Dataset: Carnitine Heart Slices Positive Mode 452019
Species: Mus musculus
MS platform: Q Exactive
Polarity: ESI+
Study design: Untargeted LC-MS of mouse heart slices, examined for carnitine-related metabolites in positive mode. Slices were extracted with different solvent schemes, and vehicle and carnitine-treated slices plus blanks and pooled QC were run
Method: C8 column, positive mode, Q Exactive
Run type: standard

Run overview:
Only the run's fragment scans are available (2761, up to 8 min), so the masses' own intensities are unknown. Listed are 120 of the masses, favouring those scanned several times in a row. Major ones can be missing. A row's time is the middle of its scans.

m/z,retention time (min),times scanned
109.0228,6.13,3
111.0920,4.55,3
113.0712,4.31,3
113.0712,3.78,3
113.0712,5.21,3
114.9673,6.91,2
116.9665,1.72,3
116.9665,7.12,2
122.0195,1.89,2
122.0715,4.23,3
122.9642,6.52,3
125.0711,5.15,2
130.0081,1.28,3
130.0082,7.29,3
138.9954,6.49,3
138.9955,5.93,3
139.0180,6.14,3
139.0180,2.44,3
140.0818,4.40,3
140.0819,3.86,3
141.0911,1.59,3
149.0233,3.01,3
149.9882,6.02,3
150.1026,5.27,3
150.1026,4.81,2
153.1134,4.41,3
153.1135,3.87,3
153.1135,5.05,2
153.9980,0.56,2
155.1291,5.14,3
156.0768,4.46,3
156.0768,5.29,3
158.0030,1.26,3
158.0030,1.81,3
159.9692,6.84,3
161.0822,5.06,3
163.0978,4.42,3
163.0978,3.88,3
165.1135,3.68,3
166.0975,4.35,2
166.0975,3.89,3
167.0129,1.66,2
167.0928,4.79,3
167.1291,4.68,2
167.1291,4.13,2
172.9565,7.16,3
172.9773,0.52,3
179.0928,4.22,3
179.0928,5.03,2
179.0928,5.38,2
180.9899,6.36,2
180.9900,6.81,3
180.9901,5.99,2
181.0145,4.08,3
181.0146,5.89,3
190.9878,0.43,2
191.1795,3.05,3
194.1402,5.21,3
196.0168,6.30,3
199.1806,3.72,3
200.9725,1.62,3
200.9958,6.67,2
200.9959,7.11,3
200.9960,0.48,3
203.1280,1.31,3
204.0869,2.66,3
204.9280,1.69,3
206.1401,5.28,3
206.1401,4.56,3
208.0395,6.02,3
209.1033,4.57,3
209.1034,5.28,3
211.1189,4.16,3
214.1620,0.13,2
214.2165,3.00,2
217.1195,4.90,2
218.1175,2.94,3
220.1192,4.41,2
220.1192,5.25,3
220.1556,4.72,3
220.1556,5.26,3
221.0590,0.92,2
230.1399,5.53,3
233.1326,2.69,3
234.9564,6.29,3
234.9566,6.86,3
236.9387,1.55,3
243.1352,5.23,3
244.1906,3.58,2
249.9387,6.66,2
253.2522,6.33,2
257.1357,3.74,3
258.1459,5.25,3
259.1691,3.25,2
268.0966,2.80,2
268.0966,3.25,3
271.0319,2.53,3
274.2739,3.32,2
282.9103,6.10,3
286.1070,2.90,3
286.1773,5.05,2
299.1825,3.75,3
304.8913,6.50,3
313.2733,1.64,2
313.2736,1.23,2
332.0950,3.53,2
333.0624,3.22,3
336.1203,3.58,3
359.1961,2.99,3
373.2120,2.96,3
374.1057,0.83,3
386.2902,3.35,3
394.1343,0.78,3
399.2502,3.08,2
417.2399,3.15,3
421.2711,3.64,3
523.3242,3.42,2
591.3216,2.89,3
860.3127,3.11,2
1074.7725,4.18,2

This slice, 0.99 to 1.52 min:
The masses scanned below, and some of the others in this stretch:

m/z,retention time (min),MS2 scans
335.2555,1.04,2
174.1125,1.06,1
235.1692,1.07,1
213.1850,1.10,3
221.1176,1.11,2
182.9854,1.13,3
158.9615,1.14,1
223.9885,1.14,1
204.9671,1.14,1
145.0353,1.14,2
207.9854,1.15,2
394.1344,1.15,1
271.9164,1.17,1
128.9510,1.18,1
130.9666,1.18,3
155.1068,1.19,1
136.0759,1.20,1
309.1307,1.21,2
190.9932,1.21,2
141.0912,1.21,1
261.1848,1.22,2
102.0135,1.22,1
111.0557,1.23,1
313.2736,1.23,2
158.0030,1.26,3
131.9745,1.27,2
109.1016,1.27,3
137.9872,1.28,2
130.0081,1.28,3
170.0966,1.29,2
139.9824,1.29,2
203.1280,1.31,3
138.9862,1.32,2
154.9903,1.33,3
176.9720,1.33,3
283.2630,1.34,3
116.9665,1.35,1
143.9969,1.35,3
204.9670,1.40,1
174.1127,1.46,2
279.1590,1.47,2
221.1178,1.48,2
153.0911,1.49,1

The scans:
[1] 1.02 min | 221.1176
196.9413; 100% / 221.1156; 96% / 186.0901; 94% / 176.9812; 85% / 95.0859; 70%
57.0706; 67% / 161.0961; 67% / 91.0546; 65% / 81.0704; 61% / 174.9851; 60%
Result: Losses from the precursor: C2H4O2 to 161.0961. Small ions: 95.0859 C7H11+, 91.0546 C7H7+, 81.0704 C6H9+. Possible markers: 91.0546 (benzyl or tropylium).

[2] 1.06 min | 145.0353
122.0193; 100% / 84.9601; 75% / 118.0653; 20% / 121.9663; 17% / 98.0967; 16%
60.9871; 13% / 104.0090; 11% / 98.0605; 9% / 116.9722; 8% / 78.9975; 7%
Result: No confident match or formula.

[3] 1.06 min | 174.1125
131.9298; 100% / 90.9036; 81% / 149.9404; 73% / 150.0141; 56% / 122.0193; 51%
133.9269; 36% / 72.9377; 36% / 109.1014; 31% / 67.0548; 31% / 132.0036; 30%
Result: Best ion formula, uncertain: C8H16NO3+. This spectrum alone may not be enough to confirm it. Some main peaks are unassigned, so the spectrum may be mixed.

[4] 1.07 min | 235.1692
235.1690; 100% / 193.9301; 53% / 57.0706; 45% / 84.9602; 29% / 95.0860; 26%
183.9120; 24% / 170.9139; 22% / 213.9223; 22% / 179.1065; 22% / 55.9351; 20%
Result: Composition C15H23O2+; not identified further. This scan alone may not settle the call.

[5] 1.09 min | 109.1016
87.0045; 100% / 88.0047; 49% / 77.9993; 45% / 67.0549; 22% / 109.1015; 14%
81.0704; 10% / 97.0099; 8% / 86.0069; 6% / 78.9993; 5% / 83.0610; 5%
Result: Losses from the precursor: C3H6 to 67.0549. Small ions: 81.0704 C6H9+.

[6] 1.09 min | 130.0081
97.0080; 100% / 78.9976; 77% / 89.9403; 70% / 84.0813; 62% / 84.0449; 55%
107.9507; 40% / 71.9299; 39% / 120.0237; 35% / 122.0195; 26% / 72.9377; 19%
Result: Not annotated.

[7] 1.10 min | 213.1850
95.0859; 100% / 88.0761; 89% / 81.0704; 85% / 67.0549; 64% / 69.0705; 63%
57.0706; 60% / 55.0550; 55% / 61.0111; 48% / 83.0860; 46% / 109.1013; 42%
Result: Small ions: 109.1013 C8H13+, 95.0859 C7H11+, 83.0860 C6H11+, 81.0704 C6H9+.

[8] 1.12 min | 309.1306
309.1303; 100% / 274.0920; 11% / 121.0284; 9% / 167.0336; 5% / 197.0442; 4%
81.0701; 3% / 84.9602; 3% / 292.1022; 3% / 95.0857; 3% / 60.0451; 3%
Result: Best ion formula, uncertain: C11H21N2O8+.
Candidates, with the chance of each:
  0.09 5-N-Acetyl-2-deoxy-2,3-didehydro-neuraminic acid, CC(=O)NC1C(O)C=C(C(=O)O)OC1C(O)C(O)CO as [M+NH4]+
  0.07 CC(=O)NC1C(O)CC(O)(C(=O)O)OC1C(O)C(O)CN as [M+H]+
  0.84 none of these
Peaks:
  60.0451 C2H6NO+
  81.0701 C6H9+
  95.0857 C7H11+
  121.0284 C7H5O2+
  167.0336 C8H7O4+
  197.0442 C9H9O5+
  274.0920 C11H16NO7+ (loss of H2O + NH3)
  292.1022 C11H18NO8+ (loss of NH3)
  309.1303 C11H21N2O8+ precursor

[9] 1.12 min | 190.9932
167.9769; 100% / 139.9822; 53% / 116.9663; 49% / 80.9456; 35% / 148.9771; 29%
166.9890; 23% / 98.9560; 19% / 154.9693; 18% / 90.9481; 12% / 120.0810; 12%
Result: Reads as inorganic or metal-containing ion.

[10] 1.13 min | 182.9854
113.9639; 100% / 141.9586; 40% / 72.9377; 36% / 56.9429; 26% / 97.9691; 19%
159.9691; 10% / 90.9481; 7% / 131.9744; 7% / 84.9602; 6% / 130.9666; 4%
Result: Reads as inorganic or metal-containing ion.

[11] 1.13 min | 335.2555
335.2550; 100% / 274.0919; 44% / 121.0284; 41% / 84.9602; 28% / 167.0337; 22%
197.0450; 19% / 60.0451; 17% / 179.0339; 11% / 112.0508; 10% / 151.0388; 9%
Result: Composition C19H36NaO3+; not identified further. Another ion of the same compound would help confirm this.

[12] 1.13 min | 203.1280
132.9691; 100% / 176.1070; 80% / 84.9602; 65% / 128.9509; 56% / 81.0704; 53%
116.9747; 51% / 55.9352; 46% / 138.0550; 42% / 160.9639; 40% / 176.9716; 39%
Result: Small ions: 81.0704 C6H9+.

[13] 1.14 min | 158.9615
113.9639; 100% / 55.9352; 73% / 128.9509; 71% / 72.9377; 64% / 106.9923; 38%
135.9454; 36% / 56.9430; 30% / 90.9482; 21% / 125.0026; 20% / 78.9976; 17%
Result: Reads as salt cluster ion.

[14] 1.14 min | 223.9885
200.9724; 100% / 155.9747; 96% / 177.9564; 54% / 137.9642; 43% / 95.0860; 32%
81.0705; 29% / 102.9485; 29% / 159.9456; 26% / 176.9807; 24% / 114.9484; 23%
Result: Reads as inorganic or metal-containing ion. This scan alone may not settle the call.

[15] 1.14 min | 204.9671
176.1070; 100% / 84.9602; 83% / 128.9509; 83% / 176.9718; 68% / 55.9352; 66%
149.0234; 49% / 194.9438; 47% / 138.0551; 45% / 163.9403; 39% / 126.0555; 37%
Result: Reads as inorganic or metal-containing ion. This scan alone may not settle the call.

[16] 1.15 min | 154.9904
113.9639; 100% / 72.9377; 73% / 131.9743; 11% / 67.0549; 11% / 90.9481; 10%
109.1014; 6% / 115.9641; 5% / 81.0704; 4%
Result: Probably not a sample metabolite as such: iron adduct ion, FeC4H7N2O+.

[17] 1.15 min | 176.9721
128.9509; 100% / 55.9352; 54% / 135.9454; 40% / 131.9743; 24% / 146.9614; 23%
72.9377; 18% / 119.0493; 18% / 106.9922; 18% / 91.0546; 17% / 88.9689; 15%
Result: Reads as inorganic or metal-containing ion.

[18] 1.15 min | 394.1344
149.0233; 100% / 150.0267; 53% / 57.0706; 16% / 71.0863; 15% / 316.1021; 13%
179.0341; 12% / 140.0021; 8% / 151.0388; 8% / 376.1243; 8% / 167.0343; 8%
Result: C15H24NO11+; most likely C15H23NO11 as [M+H]+. No structure assigned.
Candidates for C15H23NO11 [M+H]+, with the chance of each:
  0.10 CC(=O)NC1C(O)CC(O)(C(=O)O)OC1C(OC(C)=O)C(O)COC(C)=O
  0.04 CC(=O)NC(C(O)CC(=O)C(=O)O)C(O)C(OC(C)=O)C(O)COC(C)=O
  0.04 CC(=O)NC1C(O)CC(O)(C(=O)O)OC1C(O)C(COC(C)=O)OC(C)=O
  0.82 none of these
Peaks:
  57.0706 C4H9+
  71.0863 C5H11+
  149.0233 C8H5O3+
  151.0388 C8H7O3+
  167.0343 C8H7O4+
  179.0341 C9H7O4+
  316.1021 C13H18NO8+ (loss of C2H6O3)
  376.1243 C15H22NO10+ (loss of H2O)

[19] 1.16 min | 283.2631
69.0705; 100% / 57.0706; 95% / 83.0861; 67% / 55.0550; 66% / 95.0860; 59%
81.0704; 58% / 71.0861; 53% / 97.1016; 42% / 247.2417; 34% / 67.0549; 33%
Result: C18H35O2+; most likely C18H34O2 as [M+H]+. No structure assigned.
Peaks:
  55.0550 C4H7+
  57.0706 C4H9+
  67.0549 C5H7+
  69.0705 C5H9+
  71.0861 C5H11+
  81.0704 C6H9+
  83.0861 C6H11+
  95.0860 C7H11+
  97.1016 C7H13+
  247.2417 C18H31+ (loss of 2 H2O)

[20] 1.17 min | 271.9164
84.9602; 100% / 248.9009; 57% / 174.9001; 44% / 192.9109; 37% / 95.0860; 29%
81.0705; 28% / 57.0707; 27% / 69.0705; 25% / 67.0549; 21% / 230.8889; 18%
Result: Reads as inorganic or metal-containing ion.

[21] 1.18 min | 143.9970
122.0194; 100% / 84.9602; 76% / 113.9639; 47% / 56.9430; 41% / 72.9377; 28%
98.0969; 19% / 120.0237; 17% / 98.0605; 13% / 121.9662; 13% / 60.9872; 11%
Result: Not annotated.

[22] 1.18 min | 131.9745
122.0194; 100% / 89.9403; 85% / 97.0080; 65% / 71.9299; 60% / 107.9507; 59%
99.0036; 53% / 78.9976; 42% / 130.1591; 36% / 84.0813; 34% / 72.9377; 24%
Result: No annotation.

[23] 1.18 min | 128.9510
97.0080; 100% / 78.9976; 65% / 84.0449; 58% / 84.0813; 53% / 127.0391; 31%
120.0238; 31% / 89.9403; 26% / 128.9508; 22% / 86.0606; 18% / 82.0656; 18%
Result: No confident match or formula.

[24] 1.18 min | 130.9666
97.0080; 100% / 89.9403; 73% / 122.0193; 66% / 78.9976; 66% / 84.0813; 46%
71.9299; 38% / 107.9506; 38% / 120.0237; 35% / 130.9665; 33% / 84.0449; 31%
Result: Probably not a sample metabolite as such: iron adduct ion, FeC2H5NO2+. This scan alone may not settle the call.

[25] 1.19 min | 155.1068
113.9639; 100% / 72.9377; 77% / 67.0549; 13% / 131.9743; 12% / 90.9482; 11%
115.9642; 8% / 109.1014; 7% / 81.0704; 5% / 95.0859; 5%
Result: C9H15O2+; most likely C9H14O2 as [M+H]+. No structure assigned. Some main peaks are unassigned, so the spectrum may be mixed.

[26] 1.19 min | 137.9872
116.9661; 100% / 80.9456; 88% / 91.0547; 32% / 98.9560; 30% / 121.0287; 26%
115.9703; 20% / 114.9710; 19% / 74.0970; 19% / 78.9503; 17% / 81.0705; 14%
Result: Reads as inorganic or metal-containing ion. This scan alone may not settle the call.

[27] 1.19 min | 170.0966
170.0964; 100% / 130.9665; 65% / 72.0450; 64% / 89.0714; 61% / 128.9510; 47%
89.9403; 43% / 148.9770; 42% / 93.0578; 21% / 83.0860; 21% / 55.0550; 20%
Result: Best ion formula, uncertain: C12H12N+. Some main peaks are unassigned, so the spectrum may be mixed.

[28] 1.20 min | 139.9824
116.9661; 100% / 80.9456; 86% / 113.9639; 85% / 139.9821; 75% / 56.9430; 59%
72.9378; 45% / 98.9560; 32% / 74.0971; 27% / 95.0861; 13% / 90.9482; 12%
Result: Reads as inorganic or metal-containing ion.

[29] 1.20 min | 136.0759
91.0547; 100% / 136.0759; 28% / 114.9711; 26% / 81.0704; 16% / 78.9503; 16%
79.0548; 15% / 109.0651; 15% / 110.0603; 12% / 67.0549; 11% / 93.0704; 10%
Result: Composition C8H10NO+; not identified further.
Peaks:
  67.0549 C5H7+ (loss of C3H3NO)
  79.0548 C6H7+ (loss of C2H3NO)
  81.0704 C6H9+ (loss of C2HNO)
  91.0547 C7H7+ (loss of CH3NO)
  93.0704 C7H9+ (loss of HNCO)
  109.0651 C7H9O+ (loss of HCN)
  110.0603 C6H8NO+ (loss of C2H2)
  136.0759 C8H10NO+ precursor

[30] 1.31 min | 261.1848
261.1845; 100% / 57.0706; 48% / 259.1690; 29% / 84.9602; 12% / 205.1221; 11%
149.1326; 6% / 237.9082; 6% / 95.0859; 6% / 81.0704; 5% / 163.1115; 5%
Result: C17H25O2+; most likely C17H24O2 as [M+H]+. No structure assigned.
Peaks:
  57.0706 C4H9+
  81.0704 C6H9+
  95.0859 C7H11+
  149.1326 C11H17+
  163.1115 C11H15O+ (loss of C6H10O)
  205.1221 C13H17O2+ (loss of C4H8)
  261.1845 C17H25O2+ precursor

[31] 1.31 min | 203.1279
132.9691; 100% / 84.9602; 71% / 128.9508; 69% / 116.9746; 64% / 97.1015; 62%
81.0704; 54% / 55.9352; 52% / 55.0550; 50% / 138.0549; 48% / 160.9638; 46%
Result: Best ion formula, uncertain: C10H19O4+. This spectrum alone may not be enough to confirm it. Some main peaks are unassigned, so the spectrum may be mixed.

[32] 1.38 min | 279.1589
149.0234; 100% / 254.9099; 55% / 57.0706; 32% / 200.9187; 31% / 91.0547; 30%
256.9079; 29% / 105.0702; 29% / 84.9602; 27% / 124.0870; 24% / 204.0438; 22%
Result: Composition C16H23O4+; not identified further.

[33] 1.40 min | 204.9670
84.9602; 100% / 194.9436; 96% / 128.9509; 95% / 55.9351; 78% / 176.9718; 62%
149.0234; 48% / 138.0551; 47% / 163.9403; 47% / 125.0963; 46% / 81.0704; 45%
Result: Probably not a sample metabolite as such: iron adduct ion, FeC4H7NO5+.

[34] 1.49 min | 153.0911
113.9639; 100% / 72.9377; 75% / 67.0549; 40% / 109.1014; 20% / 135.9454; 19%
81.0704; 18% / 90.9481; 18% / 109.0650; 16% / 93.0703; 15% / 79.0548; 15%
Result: Composition C9H13O2+; not identified further. Some main peaks are unassigned, so the spectrum may be mixed.

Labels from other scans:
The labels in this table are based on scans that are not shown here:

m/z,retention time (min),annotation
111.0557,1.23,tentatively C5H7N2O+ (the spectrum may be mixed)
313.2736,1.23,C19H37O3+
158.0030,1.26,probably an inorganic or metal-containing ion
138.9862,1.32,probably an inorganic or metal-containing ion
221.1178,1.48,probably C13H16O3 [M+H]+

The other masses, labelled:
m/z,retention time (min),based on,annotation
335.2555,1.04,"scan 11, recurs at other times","probably C19H36NaO3+ (perhaps background, or a peak's tail)"
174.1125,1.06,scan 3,tentatively C8H16NO3+ (the spectrum may be mixed)
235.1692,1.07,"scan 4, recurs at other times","probably C15H23O2+ (perhaps background, or a peak's tail)"
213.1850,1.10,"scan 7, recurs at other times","no label (perhaps background, or a peak's tail)"
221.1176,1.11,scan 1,no label
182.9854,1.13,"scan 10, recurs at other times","probably an inorganic or metal-containing ion (perhaps background, or a peak's tail)"
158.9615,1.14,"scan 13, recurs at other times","probably a salt cluster ion (perhaps background, or a peak's tail)"
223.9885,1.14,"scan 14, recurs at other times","probably an inorganic or metal-containing ion (perhaps background, or a peak's tail)"
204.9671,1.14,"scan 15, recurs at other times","probably an inorganic or metal-containing ion (perhaps background, or a peak's tail)"
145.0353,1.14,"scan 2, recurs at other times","no label (perhaps background, or a peak's tail)"
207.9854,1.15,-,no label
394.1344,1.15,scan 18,probably C15H23NO11 [M+H]+
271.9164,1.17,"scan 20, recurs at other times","probably an inorganic or metal-containing ion (perhaps background, or a peak's tail)"
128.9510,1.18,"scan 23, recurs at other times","no label (perhaps background, or a peak's tail)"
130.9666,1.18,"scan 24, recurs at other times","probably an iron adduct ion (perhaps background, or a peak's tail)"
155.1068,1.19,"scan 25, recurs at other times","probably C9H14O2 [M+H]+ (the spectrum may be mixed) (perhaps background, or a peak's tail)"
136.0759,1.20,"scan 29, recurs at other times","C8H10NO+ (perhaps background, or a peak's tail)"
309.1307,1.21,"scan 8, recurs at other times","tentatively C11H21N2O8+ (perhaps background, or a peak's tail)"
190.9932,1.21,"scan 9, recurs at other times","probably an inorganic or metal-containing ion (perhaps background, or a peak's tail)"
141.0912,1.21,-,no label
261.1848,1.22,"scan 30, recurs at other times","probably C17H24O2 [M+H]+ (perhaps background, or a peak's tail)"
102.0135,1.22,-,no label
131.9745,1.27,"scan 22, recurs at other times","no label (perhaps background, or a peak's tail)"
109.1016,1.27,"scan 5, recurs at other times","no label (perhaps background, or a peak's tail)"
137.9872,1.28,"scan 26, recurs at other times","probably an inorganic or metal-containing ion (perhaps background, or a peak's tail)"
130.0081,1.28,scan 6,no label
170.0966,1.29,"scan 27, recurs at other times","tentatively C12H12N+ (the spectrum may be mixed) (perhaps background, or a peak's tail)"
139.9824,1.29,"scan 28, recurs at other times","probably an inorganic or metal-containing ion (perhaps background, or a peak's tail)"
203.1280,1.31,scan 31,tentatively C10H19O4+ (the spectrum may be mixed)
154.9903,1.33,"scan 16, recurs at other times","probably an iron adduct ion (perhaps background, or a peak's tail)"
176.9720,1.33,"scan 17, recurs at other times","probably an inorganic or metal-containing ion (perhaps background, or a peak's tail)"
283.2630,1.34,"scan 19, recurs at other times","probably C18H34O2 [M+H]+ (perhaps background, or a peak's tail)"
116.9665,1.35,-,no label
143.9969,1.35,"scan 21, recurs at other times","no label (perhaps background, or a peak's tail)"
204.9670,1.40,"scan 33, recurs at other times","probably an iron adduct ion (perhaps background, or a peak's tail)"
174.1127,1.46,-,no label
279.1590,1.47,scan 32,probably C16H23O4+
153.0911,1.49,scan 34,probably C9H13O2+ (the spectrum may be mixed)